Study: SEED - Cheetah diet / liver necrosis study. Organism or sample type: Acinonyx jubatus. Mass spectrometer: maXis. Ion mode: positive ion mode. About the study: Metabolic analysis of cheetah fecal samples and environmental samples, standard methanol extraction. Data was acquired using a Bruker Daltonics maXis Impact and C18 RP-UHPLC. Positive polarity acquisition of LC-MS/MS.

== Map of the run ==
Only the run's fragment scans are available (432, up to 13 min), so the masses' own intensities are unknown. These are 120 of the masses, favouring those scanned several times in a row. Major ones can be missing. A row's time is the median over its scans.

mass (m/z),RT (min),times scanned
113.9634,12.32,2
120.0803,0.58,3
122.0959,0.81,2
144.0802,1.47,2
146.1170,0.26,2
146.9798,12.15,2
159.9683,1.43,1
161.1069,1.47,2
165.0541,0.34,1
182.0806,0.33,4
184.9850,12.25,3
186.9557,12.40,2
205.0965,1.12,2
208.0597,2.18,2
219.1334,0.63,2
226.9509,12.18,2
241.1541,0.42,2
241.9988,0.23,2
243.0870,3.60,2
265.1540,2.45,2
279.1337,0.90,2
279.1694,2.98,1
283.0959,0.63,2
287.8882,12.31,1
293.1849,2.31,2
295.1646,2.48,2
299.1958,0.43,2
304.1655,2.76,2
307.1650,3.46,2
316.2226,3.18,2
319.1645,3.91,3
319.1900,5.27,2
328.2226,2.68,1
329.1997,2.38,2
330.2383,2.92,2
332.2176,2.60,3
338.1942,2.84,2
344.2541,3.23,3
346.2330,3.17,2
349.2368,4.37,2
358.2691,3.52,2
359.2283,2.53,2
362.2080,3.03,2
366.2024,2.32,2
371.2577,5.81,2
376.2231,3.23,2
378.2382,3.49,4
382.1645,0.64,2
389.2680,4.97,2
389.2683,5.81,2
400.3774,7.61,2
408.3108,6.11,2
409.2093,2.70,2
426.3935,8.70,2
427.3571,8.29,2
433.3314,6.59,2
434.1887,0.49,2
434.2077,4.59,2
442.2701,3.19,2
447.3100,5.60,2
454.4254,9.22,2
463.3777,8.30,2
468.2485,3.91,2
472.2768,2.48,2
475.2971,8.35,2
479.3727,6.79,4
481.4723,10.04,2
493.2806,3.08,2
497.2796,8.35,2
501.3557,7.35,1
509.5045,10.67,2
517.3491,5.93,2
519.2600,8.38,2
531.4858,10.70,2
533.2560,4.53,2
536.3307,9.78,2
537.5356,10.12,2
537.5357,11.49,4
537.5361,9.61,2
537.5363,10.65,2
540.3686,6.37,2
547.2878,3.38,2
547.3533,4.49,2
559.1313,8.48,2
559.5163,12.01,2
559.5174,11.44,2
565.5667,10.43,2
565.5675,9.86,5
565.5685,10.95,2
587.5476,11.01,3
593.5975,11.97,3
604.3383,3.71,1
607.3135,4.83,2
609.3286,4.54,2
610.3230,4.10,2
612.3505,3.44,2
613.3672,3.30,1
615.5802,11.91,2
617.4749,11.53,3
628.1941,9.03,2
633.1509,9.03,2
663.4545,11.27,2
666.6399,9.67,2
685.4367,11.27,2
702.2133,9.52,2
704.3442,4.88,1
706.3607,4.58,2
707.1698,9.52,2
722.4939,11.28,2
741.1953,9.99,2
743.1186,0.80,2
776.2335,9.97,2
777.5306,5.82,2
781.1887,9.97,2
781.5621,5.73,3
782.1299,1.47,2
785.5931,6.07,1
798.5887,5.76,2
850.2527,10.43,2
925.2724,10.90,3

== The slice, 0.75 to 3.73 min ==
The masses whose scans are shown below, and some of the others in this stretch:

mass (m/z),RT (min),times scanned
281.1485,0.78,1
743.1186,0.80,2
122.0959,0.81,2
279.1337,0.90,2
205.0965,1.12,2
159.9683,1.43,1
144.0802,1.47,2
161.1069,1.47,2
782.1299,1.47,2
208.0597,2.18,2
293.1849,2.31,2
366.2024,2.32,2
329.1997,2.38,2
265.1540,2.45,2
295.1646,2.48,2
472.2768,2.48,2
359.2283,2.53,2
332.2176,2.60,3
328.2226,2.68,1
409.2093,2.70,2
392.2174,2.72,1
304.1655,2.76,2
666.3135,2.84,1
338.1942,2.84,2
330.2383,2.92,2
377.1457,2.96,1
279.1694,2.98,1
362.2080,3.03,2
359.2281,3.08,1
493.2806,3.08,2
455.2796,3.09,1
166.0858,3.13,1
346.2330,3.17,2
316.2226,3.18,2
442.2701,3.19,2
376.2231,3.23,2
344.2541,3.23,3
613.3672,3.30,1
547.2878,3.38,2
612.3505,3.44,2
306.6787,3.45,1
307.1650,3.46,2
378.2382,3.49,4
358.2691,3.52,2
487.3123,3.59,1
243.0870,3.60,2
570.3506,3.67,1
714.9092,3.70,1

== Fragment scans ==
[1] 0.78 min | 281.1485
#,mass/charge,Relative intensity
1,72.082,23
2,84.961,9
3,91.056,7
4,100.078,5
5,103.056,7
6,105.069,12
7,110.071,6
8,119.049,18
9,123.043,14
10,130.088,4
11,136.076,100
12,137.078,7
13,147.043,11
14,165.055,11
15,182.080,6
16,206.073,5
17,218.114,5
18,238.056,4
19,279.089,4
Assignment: C14H21N2O4+; most likely C14H20N2O4 as [M+H]+. No structure assigned. Likely class: Carboxylic acids and derivatives.

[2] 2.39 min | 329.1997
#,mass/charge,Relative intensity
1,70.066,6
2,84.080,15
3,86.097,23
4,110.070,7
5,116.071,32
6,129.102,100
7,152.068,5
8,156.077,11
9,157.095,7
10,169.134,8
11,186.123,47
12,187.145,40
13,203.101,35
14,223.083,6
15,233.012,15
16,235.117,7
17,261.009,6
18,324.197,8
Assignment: Small ions: 169.134 C9H17N2O+, 116.071 C5H10NO2+, 86.097 C5H12N+, 84.080 C5H10N+, 70.066 C4H8N+. Candidate ion formulas, none certain: C15H29N4O2S+, score 0.08.

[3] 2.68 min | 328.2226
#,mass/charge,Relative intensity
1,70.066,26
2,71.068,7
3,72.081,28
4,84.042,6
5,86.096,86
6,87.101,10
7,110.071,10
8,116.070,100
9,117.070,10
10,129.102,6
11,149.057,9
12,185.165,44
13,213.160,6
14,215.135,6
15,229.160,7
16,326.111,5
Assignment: C16H30N3O4+; most likely C16H29N3O4 as [M+H]+. No structure assigned. Likely class: Carboxylic acids and derivatives.
Candidates for C16H29N3O4 [M+H]+, with the chance of each: Ile-Val-Pro, CCC(C)C(N)C(=O)NC(C(=O)N1CCCC1C(=O)O)C(C)C (0.10); Val-Ile-Pro, CCC(C)C(NC(=O)C(N)C(C)C)C(=O)N1CCCC1C(=O)O (0.08); Leu-Val-Pro, CC(C)CC(N)C(=O)NC(C(=O)N1CCCC1C(=O)O)C(C)C (0.06); Val-Leu-Pro, CC(C)CC(NC(=O)C(N)C(C)C)C(=O)N1CCCC1C(=O)O (0.04); not listed (0.72)

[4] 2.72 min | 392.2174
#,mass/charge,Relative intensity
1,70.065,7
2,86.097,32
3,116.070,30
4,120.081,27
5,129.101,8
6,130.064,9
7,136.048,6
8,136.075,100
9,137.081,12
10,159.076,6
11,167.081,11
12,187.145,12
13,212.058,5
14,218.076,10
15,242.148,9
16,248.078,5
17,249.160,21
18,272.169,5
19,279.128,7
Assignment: C20H30N3O5+; most likely C20H29N3O5 as [M+H]+. No structure assigned.
Candidates for C20H29N3O5 [M+H]+, with the chance of each: Leu-Tyr-Pro, CC(C)CC(N)C(=O)NC(Cc1ccc(O)cc1)C(=O)N1CCCC1C(=O)O (0.06); Ile-Tyr-Pro, CCC(C)C(N)C(=O)NC(Cc1ccc(O)cc1)C(=O)N1CCCC1C(=O)O (0.04); not listed (0.90)

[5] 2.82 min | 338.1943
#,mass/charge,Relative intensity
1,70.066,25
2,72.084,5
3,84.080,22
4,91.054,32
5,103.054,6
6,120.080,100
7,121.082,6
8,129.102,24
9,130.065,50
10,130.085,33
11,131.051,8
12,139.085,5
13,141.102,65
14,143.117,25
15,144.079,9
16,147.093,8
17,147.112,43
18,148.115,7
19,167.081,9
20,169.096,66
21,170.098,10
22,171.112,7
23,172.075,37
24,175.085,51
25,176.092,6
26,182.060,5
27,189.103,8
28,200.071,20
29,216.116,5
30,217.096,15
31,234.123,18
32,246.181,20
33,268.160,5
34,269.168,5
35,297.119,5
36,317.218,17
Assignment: Small ions: 130.065 C9H8N+, 120.080 C8H10N+, 91.054 C7H7+, 84.080 C5H10N+, 70.066 C4H8N+.

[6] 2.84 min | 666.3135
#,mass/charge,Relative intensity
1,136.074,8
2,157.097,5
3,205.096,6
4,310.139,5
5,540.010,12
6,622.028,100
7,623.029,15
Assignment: The ion is C26H48N7O11S+. This scan alone may not settle the call. Much of the strong signal is not assigned to this ion.

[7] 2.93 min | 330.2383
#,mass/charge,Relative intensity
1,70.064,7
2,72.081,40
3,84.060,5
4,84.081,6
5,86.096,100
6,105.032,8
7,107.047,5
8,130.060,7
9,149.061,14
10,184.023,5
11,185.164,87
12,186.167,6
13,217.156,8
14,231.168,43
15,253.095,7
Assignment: C16H32N3O4+; most likely C16H31N3O4 as [M+H]+. No structure assigned.
Candidates for C16H31N3O4 [M+H]+, with the chance of each: Leu-Val-Val, CC(C)CC(N)C(=O)NC(C(=O)NC(C(=O)O)C(C)C)C(C)C (0.11); Ile-Val-Val, CCC(C)C(N)C(=O)NC(C(=O)NC(C(=O)O)C(C)C)C(C)C (0.05); Val-Ile-Val, CCC(C)C(NC(=O)C(N)C(C)C)C(=O)NC(C(=O)O)C(C)C (0.05); Val-Leu-Val, CC(C)CC(NC(=O)C(N)C(C)C)C(=O)NC(C(=O)O)C(C)C (0.03); not listed (0.76)

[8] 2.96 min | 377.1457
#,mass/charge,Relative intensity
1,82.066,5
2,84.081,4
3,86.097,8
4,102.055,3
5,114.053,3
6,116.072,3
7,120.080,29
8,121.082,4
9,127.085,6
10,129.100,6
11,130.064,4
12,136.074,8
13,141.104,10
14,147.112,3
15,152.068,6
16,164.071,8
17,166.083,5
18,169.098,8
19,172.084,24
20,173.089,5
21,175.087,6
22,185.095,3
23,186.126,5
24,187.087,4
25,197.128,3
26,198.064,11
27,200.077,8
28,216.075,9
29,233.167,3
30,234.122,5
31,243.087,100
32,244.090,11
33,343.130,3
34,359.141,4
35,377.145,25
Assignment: [M+H]+ of C17H20N4O6, probably Riboflavin, Cc1cc2nc3c(=O)[nH]c(=O)nc-3n(CC(O)C(O)C(O)CO)c2cc1C. Likely class: Pteridines and derivatives.
Candidates for C17H20N4O6 [M+H]+, with the chance of each: Riboflavin, Cc1cc2nc3c(=O)[nH]c(=O)nc-3n(CC(O)C(O)C(O)CO)c2cc1C (0.84); not listed (0.16)

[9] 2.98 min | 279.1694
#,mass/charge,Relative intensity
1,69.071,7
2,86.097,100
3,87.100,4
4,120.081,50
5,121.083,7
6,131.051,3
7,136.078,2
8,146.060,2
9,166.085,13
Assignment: [M+H]+ of C15H22N2O3; probably H-Ile-Phe, CCC(C)C(N)C(=O)NC(Cc1ccccc1)C(=O)O or a near isomer. Likely class: Carboxylic acids and derivatives.
Candidates for C15H22N2O3 [M+H]+, with the chance of each: H-Ile-Phe, CCC(C)C(N)C(=O)NC(Cc1ccccc1)C(=O)O (0.35); H-Leu-Phe-OH, CC(C)CC(N)C(=O)NC(Cc1ccccc1)C(=O)O (0.22); not listed (0.43)

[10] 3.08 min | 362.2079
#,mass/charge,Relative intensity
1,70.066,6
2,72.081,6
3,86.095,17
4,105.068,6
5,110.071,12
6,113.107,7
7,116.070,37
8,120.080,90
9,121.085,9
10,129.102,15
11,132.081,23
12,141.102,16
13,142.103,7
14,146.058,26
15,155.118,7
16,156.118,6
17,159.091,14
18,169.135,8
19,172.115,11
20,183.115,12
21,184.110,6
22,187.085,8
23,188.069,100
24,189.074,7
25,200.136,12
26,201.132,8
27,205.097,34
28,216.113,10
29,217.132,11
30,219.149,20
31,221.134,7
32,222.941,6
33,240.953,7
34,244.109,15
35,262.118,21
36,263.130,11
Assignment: Tentatively Phe-Val-Pro, CC(C)C(NC(=O)C(N)Cc1ccccc1)C(=O)N1CCCC1C(=O)O or a related isomer (C19H27N3O4, [M+H]+). Likely class: Carboxylic acids and derivatives. This scan alone may not settle the call.

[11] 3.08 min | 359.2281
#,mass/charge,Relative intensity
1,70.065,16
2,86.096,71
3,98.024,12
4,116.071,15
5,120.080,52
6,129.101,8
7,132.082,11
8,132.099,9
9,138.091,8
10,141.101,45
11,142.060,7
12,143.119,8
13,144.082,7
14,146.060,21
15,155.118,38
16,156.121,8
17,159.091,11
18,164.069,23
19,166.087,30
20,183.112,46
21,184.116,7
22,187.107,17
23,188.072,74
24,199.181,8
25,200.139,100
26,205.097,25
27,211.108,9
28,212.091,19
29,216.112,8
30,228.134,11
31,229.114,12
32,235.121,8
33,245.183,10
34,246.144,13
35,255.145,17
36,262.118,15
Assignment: Tentatively Asn-Ile-Leu, CCC(C)C(NC(=O)C(N)CC(N)=O)C(=O)NC(CC(C)C)C(=O)O or a related isomer (C16H30N4O5, [M+H]+). Likely class: Polypeptides.

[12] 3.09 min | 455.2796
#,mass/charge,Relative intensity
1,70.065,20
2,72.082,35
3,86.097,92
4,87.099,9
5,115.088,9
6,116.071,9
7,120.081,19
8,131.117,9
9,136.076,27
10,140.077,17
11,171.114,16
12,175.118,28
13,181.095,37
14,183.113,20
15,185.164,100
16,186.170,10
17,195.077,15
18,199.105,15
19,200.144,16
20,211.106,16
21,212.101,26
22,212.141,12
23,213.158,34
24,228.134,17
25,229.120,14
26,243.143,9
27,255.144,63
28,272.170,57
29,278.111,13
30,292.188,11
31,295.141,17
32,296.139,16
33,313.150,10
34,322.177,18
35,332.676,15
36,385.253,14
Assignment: Small ions: 120.081 C8H10N+, 116.071 C5H10NO2+, 86.097 C5H12N+, 72.082 C4H10N+, 70.065 C4H8N+.

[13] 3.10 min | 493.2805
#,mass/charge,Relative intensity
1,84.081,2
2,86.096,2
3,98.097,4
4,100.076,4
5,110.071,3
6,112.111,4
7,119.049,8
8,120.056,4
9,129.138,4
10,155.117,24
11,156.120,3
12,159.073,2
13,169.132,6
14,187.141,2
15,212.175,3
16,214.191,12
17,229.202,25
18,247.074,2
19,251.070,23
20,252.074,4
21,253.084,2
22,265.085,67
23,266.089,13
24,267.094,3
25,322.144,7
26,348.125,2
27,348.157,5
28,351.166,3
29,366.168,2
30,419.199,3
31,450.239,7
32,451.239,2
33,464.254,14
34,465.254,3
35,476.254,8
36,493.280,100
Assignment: Neutral losses: NH3 to 476.254. Tentatively O=C1C2c3cc(ccc3OC2c2ccc(O)cc2)C2CC(O)=NCCCN1CCCCNCCCN2 or a related isomer (C28H36N4O4, [M+H]+).
Candidates for C28H36N4O4 [M+H]+, with the chance of each: O=C1C2c3cc(ccc3OC2c2ccc(O)cc2)C2CC(O)=NCCCN1CCCCNCCCN2 (0.35); O=C1CC2NCCCNCCCCN(CCCN1)C(=O)C=Cc1ccc(O)c(c1)Oc1ccc2cc1 (0.12); O=C1CC2NCCCNCCCCN(CCCN1)C(=O)C1c3c(cccc32)OC1c1ccc(O)cc1 (0.11); O=C1CC2NCCCCNCCCN(CCCN1)C(=O)C1c3cc2ccc3OC1c1ccc(O)cc1 (0.06); not listed (0.36)

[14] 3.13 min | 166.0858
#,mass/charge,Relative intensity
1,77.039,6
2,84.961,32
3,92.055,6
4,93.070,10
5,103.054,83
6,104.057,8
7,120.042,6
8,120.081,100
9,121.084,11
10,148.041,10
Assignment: Neutral losses: CH2O2 to 120.081. Tentatively Phenylalanine, NC(Cc1ccccc1)C(=O)O (C9H11NO2, [M+H]+).
Candidates for C9H11NO2 [M+H]+, with the chance of each: Phenylalanine, NC(Cc1ccccc1)C(=O)O (0.59); not listed (0.41)

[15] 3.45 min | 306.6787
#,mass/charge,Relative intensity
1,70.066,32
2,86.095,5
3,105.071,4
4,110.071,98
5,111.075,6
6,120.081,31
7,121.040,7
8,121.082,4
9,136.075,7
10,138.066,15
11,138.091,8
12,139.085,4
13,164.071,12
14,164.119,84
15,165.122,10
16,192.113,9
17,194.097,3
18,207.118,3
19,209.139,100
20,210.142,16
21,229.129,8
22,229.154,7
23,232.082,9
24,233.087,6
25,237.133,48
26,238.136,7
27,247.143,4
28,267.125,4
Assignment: Small ions: 70.066 C4H8N+.

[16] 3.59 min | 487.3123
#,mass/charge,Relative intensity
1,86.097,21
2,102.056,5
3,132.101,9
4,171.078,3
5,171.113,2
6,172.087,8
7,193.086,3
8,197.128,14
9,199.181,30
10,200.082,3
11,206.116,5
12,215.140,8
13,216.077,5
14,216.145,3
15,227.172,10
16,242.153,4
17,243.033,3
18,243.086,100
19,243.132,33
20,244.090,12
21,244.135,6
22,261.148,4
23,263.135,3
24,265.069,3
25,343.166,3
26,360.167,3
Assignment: Small ions: 102.056 C4H8NO2+, 86.097 C5H12N+.

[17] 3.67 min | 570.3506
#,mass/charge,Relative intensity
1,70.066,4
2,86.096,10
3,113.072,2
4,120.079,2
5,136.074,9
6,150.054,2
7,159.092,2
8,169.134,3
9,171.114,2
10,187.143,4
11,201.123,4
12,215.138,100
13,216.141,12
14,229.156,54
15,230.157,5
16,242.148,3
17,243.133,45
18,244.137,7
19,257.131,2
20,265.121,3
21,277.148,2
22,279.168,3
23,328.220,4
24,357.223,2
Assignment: C27H48N5O8+; most likely C27H47N5O8 as [M+H]+. No structure assigned.

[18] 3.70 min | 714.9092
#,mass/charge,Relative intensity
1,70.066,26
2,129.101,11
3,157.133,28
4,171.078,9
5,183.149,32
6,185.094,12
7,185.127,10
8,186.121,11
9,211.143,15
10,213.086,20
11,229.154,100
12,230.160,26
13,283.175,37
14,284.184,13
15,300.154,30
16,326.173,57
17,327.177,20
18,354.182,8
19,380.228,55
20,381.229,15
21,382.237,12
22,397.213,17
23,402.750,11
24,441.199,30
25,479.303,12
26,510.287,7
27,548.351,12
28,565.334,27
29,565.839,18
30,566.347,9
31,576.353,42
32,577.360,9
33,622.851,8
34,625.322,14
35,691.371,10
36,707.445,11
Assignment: Small ions: 70.066 C4H8N+.

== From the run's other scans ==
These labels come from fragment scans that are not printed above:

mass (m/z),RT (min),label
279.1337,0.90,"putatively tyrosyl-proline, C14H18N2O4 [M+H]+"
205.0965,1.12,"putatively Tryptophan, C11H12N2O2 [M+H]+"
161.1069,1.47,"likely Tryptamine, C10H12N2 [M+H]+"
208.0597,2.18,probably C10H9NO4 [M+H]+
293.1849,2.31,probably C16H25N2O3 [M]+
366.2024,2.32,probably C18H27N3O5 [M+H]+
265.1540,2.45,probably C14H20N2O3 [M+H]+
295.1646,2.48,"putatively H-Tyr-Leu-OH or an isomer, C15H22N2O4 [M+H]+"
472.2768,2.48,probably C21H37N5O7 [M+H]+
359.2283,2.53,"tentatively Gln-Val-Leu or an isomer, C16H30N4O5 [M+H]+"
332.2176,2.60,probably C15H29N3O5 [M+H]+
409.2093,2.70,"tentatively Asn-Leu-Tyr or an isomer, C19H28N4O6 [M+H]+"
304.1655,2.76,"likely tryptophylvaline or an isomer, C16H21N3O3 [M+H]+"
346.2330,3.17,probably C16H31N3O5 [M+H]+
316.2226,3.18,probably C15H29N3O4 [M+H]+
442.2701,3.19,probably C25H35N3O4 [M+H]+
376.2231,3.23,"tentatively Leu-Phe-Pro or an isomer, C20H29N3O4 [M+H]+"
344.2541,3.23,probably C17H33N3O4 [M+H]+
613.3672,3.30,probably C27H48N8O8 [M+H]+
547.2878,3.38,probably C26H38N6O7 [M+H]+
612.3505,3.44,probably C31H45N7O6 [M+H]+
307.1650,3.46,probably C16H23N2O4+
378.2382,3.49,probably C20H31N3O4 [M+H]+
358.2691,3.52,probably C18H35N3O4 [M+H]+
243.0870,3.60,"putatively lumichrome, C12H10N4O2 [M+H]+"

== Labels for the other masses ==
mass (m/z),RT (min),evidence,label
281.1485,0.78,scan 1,probably C14H20N2O4 [M+H]+
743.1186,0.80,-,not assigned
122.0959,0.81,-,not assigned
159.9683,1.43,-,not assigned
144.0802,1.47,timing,probably [M+H-NH3]+ of the molecule that gives 161.1069 (likely Tryptamine)
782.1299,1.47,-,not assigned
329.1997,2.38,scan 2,not assigned
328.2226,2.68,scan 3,probably C16H29N3O4 [M+H]+
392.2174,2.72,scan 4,probably C20H29N3O5 [M+H]+
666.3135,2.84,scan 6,probably C26H48N7O11S+ (the spectrum may be mixed)
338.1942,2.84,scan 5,not assigned
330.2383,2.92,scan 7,probably C16H31N3O4 [M+H]+
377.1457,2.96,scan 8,"likely Riboflavin, C17H20N4O6 [M+H]+"
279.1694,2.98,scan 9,"likely H-Ile-Phe or an isomer, C15H22N2O3 [M+H]+"
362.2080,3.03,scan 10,"tentatively Phe-Val-Pro or an isomer, C19H27N3O4 [M+H]+"
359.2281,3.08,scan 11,"tentatively Asn-Ile-Leu or an isomer, C16H30N4O5 [M+H]+"
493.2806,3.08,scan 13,"tentatively O=C1C2c3cc(ccc3OC2c2ccc(O)cc2)C2CC(O)=NCCCN1CCCCNCCCN2 or an isomer, C28H36N4O4 [M+H]+"
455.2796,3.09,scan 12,not assigned
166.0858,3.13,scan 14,"tentatively Phenylalanine, C9H11NO2 [M+H]+"
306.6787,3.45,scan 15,not assigned
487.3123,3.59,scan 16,not assigned
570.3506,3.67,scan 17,probably C27H47N5O8 [M+H]+
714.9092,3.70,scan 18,not assigned

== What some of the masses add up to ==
- At 1.47 min, 2 masses probably come from one molecule, likely Tryptamine (C10H12N2): 161.1069 [M+H]+ and 144.0802 [M+H-NH3]+.